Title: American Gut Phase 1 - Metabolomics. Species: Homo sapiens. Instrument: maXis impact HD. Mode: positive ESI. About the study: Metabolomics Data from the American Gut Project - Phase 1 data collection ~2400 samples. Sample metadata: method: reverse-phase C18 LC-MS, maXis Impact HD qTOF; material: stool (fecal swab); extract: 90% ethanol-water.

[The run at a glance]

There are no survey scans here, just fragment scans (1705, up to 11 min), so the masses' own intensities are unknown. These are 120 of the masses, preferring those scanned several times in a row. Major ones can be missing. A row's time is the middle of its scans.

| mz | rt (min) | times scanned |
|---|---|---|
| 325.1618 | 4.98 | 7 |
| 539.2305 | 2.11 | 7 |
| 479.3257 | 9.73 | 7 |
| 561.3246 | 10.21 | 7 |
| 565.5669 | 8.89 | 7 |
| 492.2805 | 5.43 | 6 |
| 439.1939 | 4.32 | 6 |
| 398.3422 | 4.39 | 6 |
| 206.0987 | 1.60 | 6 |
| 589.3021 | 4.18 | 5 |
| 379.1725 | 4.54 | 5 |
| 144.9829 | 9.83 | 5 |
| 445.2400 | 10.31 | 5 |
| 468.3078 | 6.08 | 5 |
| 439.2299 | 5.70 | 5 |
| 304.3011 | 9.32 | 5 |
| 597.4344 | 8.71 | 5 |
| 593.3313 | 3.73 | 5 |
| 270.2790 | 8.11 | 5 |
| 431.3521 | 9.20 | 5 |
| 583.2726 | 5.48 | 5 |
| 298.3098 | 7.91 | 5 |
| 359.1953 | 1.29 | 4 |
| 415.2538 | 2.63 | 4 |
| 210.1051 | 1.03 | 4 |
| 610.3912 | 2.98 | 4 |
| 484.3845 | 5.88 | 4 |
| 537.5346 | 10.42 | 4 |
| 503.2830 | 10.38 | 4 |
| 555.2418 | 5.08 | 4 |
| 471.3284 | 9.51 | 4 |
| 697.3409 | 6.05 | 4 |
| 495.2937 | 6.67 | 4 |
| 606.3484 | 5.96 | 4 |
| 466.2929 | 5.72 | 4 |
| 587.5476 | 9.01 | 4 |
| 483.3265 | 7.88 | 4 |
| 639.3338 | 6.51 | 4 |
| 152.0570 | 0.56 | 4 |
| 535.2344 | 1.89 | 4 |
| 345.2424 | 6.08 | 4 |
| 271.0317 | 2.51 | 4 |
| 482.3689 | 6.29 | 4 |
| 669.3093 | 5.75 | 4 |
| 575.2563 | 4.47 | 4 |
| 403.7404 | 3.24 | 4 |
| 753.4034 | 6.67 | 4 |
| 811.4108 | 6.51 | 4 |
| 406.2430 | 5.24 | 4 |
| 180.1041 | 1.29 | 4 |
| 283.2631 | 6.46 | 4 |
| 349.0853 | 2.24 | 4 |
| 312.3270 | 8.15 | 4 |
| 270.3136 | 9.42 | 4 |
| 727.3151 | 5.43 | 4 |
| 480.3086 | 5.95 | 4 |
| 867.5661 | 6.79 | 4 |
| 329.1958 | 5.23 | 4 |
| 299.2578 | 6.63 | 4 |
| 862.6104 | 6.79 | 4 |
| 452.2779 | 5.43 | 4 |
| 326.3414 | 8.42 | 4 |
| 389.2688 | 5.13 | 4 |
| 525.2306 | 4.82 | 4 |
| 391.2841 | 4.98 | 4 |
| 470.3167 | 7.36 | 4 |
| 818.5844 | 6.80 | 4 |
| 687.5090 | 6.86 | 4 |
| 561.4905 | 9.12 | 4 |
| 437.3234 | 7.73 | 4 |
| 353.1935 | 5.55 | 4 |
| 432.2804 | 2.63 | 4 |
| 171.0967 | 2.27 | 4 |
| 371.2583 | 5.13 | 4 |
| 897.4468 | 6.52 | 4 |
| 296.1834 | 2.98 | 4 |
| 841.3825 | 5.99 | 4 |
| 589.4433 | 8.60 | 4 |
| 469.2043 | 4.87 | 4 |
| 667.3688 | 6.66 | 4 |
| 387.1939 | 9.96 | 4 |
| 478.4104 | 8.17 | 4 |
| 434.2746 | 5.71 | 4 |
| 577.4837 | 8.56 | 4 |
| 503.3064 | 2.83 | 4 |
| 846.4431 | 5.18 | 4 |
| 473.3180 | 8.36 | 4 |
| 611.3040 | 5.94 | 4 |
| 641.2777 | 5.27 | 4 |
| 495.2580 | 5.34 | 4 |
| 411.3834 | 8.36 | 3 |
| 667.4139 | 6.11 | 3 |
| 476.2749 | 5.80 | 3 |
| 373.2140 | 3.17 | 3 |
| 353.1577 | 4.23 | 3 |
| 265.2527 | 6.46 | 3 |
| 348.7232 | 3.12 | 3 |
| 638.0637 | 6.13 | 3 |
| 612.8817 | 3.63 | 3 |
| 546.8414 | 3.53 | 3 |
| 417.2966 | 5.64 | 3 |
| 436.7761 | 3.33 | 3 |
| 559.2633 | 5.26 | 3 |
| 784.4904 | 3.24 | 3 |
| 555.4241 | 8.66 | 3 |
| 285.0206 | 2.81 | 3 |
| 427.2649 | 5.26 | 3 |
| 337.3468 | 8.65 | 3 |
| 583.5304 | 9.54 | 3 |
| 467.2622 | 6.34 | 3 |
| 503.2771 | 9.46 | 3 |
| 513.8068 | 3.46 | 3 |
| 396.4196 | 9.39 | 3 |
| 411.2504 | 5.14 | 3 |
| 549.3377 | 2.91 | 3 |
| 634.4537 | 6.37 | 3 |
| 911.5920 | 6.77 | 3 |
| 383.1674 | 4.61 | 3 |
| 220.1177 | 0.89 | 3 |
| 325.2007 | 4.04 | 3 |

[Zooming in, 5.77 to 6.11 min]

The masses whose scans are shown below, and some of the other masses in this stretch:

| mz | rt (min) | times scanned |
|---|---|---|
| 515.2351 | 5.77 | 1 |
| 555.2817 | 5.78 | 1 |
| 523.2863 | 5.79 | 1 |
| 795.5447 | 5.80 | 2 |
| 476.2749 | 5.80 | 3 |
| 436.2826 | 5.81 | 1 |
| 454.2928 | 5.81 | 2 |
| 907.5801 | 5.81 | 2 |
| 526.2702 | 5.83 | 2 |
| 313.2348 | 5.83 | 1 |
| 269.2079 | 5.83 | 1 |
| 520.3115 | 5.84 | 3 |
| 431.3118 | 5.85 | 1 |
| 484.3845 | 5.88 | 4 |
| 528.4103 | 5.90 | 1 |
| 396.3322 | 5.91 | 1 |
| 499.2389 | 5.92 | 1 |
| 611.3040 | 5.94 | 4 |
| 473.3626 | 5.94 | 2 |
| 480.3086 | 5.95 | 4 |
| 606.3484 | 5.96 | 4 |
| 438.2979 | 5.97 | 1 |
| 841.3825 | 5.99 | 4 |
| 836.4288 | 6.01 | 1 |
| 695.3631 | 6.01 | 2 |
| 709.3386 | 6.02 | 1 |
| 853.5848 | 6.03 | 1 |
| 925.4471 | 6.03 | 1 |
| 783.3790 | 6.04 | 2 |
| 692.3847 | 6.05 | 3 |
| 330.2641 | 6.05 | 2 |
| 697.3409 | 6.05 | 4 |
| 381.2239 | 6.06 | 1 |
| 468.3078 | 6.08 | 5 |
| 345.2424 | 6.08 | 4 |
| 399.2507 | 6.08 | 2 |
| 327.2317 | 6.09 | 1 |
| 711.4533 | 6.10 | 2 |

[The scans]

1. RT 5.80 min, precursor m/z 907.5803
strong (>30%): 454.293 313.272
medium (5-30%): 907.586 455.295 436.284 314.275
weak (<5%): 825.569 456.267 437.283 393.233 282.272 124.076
Composition C42H89N2O14P2+; not identified further. (p = 1.00).
Peak formulas, by exact mass: m/z 907.586 C42H89N2O14P2+ (precursor) | m/z 313.272 C19H37O3+

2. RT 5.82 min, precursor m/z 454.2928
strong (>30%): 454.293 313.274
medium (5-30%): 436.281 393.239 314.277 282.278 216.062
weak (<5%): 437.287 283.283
LPE 16:0, C21H44NO7P, [M+H]+; lysophosphatidylethanolamine by its class-specific fragments.
Peak formulas, by exact mass: m/z 454.293 C21H45NO7P+ (precursor) | m/z 436.281 C21H43NO6P+ (H2O lost) | m/z 393.239 C19H38O6P+ (C2H7NO lost) | m/z 313.274 C19H37O3+ (C2H8NO4P lost) | m/z 282.278 C18H36NO+ (C3H9O6P lost) | m/z 216.062 C5H15NO6P+

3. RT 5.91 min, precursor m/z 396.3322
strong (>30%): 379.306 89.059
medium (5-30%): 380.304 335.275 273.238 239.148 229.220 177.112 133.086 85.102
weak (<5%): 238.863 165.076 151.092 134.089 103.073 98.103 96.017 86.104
Tentatively 2-[2-[2-[2-(2-decoxyethoxy)ethoxy]ethoxy]ethoxy]ethanol, CCCCCCCCCCOCCOCCOCCOCCOCCO or a related isomer (C20H42O6, [M+NH4]+). (p = 0.50).
Ranked candidates for C20H42O6 [M+NH4]+: 2-[2-[2-[2-(2-decoxyethoxy)ethoxy]ethoxy]ethoxy]ethanol, CCCCCCCCCCOCCOCCOCCOCCOCCO: 0.35 | CC(C)CCCCCCCOCCOCCOCCOCCOCCO: 0.11 | CCCCCCC(C)CCOCCOCCOCCOCCOCCO: 0.05 | CCCCC(C)CCCCOCCOCCOCCOCCOCCO: 0.05 | CCCCCCCC(C)COCCOCCOCCOCCOCCO: 0.05 | other: 0.39
Peak formulas, by exact mass: m/z 379.306 C20H43O6+ (NH3 lost) | m/z 239.148 C10H23O6+ (C10H23N lost) | m/z 89.059 C4H9O2+ | m/z 85.102 C6H13+

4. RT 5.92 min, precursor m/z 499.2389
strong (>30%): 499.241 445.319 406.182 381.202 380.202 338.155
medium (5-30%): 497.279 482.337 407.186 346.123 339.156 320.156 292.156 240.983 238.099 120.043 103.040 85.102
Ion formula probably C31H32FN2O3+. (p = 0.67).
Ranked candidates for C31H31FN2O3 [M+H]+: CC(C)c1c(C(=O)Nc2ccccc2)c(-c2ccccc2)c(-c2ccc(F)cc2)n1CCCCC(=O)O: 0.14 | CC(C)c1c(C(=O)Nc2ccccc2)c(-c2ccccc2)c(-c2ccc(F)cc2)n1CCC1OCCO1: 0.14 | CCOC(=O)CCn1c(-c2ccc(F)cc2)c(-c2ccccc2)c(C(=O)Nc2ccccc2)c1C(C)C: 0.04 | other: 0.68
Peak formulas, by exact mass: m/z 499.241 C31H32FN2O3+ (precursor) | m/z 407.186 C28H25NO2+• | m/z 406.182 C25H25FNO3+ (C6H7N lost) | m/z 381.202 C28H26F+ (C3H6N2O3 lost) | m/z 346.123 C22H17FNO2+ (C9H15NO lost) | m/z 292.156 C19H20N2O+• | m/z 103.040 C4H7O3+ | m/z 85.102 C6H13+

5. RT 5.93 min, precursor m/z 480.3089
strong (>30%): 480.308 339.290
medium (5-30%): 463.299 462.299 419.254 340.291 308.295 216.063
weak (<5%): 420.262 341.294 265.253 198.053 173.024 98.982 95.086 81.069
Fragments are those of a lysophosphatidylethanolamine. Mass fits LPE 18:1, C23H46NO7P, as [M+H]+.
Peak formulas, by exact mass: m/z 480.308 C23H47NO7P+ (precursor) | m/z 462.299 C23H45NO6P+ (H2O lost) | m/z 419.254 C21H40O6P+ (C2H7NO lost) | m/z 339.290 C21H39O3+ (C2H8NO4P lost) | m/z 308.295 C20H38NO+ (C3H9O6P lost) | m/z 265.253 C18H33O+ | m/z 216.063 C5H15NO6P+

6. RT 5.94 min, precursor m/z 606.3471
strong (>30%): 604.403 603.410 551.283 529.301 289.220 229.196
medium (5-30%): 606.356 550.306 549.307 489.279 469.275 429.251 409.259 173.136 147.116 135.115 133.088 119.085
Ion formula probably C29H52NO12+. A better scan would help confirm this.

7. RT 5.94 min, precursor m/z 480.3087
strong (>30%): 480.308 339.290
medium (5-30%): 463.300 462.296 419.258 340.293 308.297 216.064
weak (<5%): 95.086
lysophosphatidylethanolamine; LPE 18:1; C23H46NO7P; [M+H]+.
Peak formulas, by exact mass: m/z 480.308 C23H47NO7P+ (precursor) | m/z 462.296 C23H45NO6P+ (H2O lost) | m/z 419.258 C21H40O6P+ (C2H7NO lost) | m/z 339.290 C21H39O3+ (C2H8NO4P lost)

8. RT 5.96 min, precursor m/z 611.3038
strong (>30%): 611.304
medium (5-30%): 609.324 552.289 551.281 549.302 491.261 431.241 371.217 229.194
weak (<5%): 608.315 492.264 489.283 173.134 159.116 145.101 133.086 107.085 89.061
Ion formula probably C29H48NaO12+. A better scan would help confirm this. (p = 0.82).
Peak formulas, by exact mass: m/z 611.304 C29H48NaO12+ (precursor) | m/z 551.281 C27H44NaO10+ (C2H4O2 lost) | m/z 549.302 C28H46NaO9+ (CH2O3 lost) | m/z 431.241 C23H36NaO6+ (C6H12O6 lost) | m/z 371.217 C21H32NaO4+ | m/z 229.194 C17H25+ | m/z 159.116 C12H15+ | m/z 145.101 C11H13+ | m/z 107.085 C8H11+

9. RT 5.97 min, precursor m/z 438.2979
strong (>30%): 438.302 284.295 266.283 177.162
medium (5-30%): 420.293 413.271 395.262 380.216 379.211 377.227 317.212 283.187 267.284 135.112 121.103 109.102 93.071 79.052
Small ions: 135.112 C5H15N2O2+, 109.102 C8H13+.

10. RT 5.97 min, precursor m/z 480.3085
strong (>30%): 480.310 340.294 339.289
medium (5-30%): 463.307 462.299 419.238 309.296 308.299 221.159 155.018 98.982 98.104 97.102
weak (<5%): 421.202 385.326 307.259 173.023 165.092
[M+H]+ of LPE 18:1, C23H46NO7P (rule-based lipid annotation).
Peak formulas, by exact mass: m/z 480.310 C23H47NO7P+ (precursor) | m/z 462.299 C23H45NO6P+ (H2O lost) | m/z 339.289 C21H39O3+ (C2H8NO4P lost)

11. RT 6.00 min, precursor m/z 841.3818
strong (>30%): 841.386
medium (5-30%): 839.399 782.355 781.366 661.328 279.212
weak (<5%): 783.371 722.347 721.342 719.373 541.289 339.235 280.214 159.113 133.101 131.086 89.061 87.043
Ion formula probably C39H62NaO18+. This ion alone may not settle the call.

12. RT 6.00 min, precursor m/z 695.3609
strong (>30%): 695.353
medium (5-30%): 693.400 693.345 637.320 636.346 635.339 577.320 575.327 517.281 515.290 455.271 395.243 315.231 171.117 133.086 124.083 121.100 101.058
Mass differences fit C2H4O2 to 635.339. Small ions: 171.117 C13H15+, 121.100 C9H13+.

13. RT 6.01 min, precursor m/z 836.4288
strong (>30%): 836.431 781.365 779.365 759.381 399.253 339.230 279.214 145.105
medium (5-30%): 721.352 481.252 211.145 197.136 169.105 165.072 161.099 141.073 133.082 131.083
Ion formula probably C39H66NO18+. A better scan would help confirm this.

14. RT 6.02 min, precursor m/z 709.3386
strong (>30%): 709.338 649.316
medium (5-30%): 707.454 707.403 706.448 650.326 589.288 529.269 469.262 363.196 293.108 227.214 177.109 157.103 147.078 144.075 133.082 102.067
Ion formula probably C44H45N4O5+.

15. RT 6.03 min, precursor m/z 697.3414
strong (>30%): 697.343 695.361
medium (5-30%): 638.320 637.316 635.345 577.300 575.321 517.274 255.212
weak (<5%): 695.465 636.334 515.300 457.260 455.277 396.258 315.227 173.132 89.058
Ion formula probably C33H54NaO14+. A better scan would help confirm this.

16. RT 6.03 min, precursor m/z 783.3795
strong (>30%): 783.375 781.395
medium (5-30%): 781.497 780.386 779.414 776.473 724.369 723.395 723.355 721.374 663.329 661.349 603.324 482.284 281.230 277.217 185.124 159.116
Mass differences fit C2H4O2 to 723.355. Small ions: 159.116 C12H15+.

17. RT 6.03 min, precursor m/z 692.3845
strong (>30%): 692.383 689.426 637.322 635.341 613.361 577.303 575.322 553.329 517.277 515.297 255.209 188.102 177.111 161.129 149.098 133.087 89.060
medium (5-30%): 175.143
Ion formula probably C33H58NO14+. A better scan would help confirm this.

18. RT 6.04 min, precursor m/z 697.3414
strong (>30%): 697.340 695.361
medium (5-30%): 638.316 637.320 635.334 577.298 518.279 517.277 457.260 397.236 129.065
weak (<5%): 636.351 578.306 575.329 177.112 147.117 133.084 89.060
Ion formula probably C33H54NaO14+. A better scan would help confirm this. (p = 0.76).
Peak formulas, by exact mass: m/z 697.340 C33H54NaO14+ (precursor) | m/z 636.351 C32H53NaO11+• | m/z 575.329 C25H51O14+ (C8H3Na lost) | m/z 517.277 C27H42NaO8+ (C6H12O6 lost) | m/z 397.236 C23H34NaO4+ | m/z 147.117 C11H15+ | m/z 89.060 C4H9O2+

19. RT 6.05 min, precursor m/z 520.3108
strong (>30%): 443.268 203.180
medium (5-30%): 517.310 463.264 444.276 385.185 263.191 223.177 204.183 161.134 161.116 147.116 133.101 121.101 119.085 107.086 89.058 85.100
Composition C25H46NO10+; not identified further. (p = 0.95).
Peak formulas, by exact mass: m/z 203.180 C15H23+ | m/z 147.116 C11H15+ | m/z 121.101 C9H13+ | m/z 119.085 C9H11+

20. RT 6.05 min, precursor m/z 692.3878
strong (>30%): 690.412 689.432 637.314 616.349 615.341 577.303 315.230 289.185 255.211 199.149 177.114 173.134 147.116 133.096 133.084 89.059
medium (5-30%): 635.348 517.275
Ion formula probably C33H58NO14+. A better scan would help confirm this.

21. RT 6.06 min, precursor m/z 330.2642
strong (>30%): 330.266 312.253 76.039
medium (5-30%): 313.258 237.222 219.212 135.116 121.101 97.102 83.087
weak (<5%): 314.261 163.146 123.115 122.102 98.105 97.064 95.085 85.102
C18H35NO4, seen as [M+H]+. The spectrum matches 3-hydroxyhexadecanoyl glycine, CCCCCCCCCCCCCC(O)CC(=O)NCC(=O)O (MSI level 2). Chain, branch and double-bond positions are not determined.
Peak formulas, by exact mass: m/z 330.266 C18H36NO4+ (precursor) | m/z 312.253 C18H34NO3+ (H2O lost) | m/z 237.222 C16H29O+ (C2H7NO3 lost) | m/z 135.116 C10H15+ | m/z 121.101 C9H13+ | m/z 97.102 C7H13+ | m/z 97.064 C6H9O+ | m/z 95.085 C7H11+ | m/z 76.039 C2H6NO2+

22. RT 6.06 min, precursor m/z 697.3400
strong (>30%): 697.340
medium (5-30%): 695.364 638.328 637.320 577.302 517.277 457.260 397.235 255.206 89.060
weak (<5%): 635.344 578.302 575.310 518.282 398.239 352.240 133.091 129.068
Ion formula probably C33H54NaO14+. A better scan would help confirm this. (p = 0.76).
Peak formulas, by exact mass: m/z 697.340 C33H54NaO14+ (precursor) | m/z 578.302 C29H47NaO10+• | m/z 577.302 C31H45O10+ | m/z 517.277 C27H42NaO8+ (C6H12O6 lost) | m/z 397.235 C23H34NaO4+ | m/z 352.240 C24H32O2+• | m/z 89.060 C4H9O2+

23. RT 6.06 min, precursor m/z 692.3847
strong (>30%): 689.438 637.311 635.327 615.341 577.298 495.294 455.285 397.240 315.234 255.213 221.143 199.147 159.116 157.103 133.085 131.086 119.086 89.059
Ion formula probably C33H58NO14+. A better scan would help confirm this.

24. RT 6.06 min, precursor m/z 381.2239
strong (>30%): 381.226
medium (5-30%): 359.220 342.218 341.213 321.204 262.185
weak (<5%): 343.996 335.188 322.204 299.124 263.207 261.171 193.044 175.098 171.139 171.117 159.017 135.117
Ion formula probably C19H34NaO6+. A better scan would help confirm this.

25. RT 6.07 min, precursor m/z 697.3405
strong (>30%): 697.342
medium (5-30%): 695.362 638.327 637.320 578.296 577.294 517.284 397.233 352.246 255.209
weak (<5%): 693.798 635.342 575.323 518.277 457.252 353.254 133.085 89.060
Ion formula probably C33H54NaO14+. A better scan would help confirm this. (p = 0.76).
Peak formulas, by exact mass: m/z 697.342 C33H54NaO14+ (precursor) | m/z 635.342 C32H52NaO11+ (CH2O3 lost) | m/z 577.294 C29H46NaO10+ (C4H8O4 lost) | m/z 517.284 C22H45O13+ (C11H9NaO lost) | m/z 457.252 C25H38NaO6+ | m/z 397.233 C23H34NaO4+ | m/z 353.254 C17H37O7+ | m/z 89.060 C4H9O2+

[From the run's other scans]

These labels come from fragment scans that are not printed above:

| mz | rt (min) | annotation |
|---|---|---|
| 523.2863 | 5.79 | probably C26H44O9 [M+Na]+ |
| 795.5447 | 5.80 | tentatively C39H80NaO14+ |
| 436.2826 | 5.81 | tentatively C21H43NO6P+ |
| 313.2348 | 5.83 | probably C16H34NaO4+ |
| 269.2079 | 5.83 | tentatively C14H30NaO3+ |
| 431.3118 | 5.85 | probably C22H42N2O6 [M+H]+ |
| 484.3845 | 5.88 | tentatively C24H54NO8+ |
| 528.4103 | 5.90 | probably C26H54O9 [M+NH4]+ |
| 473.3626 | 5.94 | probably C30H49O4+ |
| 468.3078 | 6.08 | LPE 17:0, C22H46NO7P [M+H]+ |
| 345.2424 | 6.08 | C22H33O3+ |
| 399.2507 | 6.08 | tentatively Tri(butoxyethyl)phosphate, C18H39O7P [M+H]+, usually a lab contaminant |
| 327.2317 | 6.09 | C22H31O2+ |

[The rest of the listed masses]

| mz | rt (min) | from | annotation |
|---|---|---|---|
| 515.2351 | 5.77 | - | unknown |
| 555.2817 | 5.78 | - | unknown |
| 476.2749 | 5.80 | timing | probably [M+Na]+ of the molecule that gives 454.2928 (LPE 16:0) |
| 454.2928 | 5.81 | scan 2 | LPE 16:0, C21H44NO7P [M+H]+ |
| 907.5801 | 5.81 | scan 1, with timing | probably [2M+H]+ of the molecule that gives 454.2928 (LPE 16:0) |
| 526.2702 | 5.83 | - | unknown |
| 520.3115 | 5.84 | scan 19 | C25H46NO10+ |
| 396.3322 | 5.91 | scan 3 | tentatively 2-[2-[2-[2-(2-decoxyethoxy)ethoxy]ethoxy]ethoxy]ethanol or an isomer, C20H42O6 [M+NH4]+, usually a lab contaminant |
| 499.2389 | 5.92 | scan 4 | tentatively C31H32FN2O3+ |
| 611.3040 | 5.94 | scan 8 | tentatively C29H48NaO12+ |
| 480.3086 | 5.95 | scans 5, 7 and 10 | LPE 18:1, C23H46NO7P [M+H]+ |
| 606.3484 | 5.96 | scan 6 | tentatively C29H52NO12+ |
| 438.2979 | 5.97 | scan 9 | unknown |
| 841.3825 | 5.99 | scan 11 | tentatively C39H62NaO18+ |
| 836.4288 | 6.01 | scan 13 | tentatively C39H66NO18+ |
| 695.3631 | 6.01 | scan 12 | unknown |
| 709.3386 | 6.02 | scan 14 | tentatively C44H45N4O5+ |
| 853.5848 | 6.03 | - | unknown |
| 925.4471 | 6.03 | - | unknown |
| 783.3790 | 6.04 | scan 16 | unknown |
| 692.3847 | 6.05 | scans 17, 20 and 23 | tentatively C33H58NO14+ |
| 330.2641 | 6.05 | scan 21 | putatively 3-hydroxyhexadecanoyl glycine or an isomer, C18H35NO4 [M+H]+ |
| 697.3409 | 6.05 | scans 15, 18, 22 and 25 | tentatively C33H54NaO14+ |
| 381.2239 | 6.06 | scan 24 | tentatively C19H34NaO6+ |
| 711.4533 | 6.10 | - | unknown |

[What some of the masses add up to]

- At 5.81 min, 3 masses probably come from one molecule, LPE 16:0 (C21H44NO7P): 454.2928 [M+H]+, 476.2749 [M+Na]+ and 907.5801 [2M+H]+.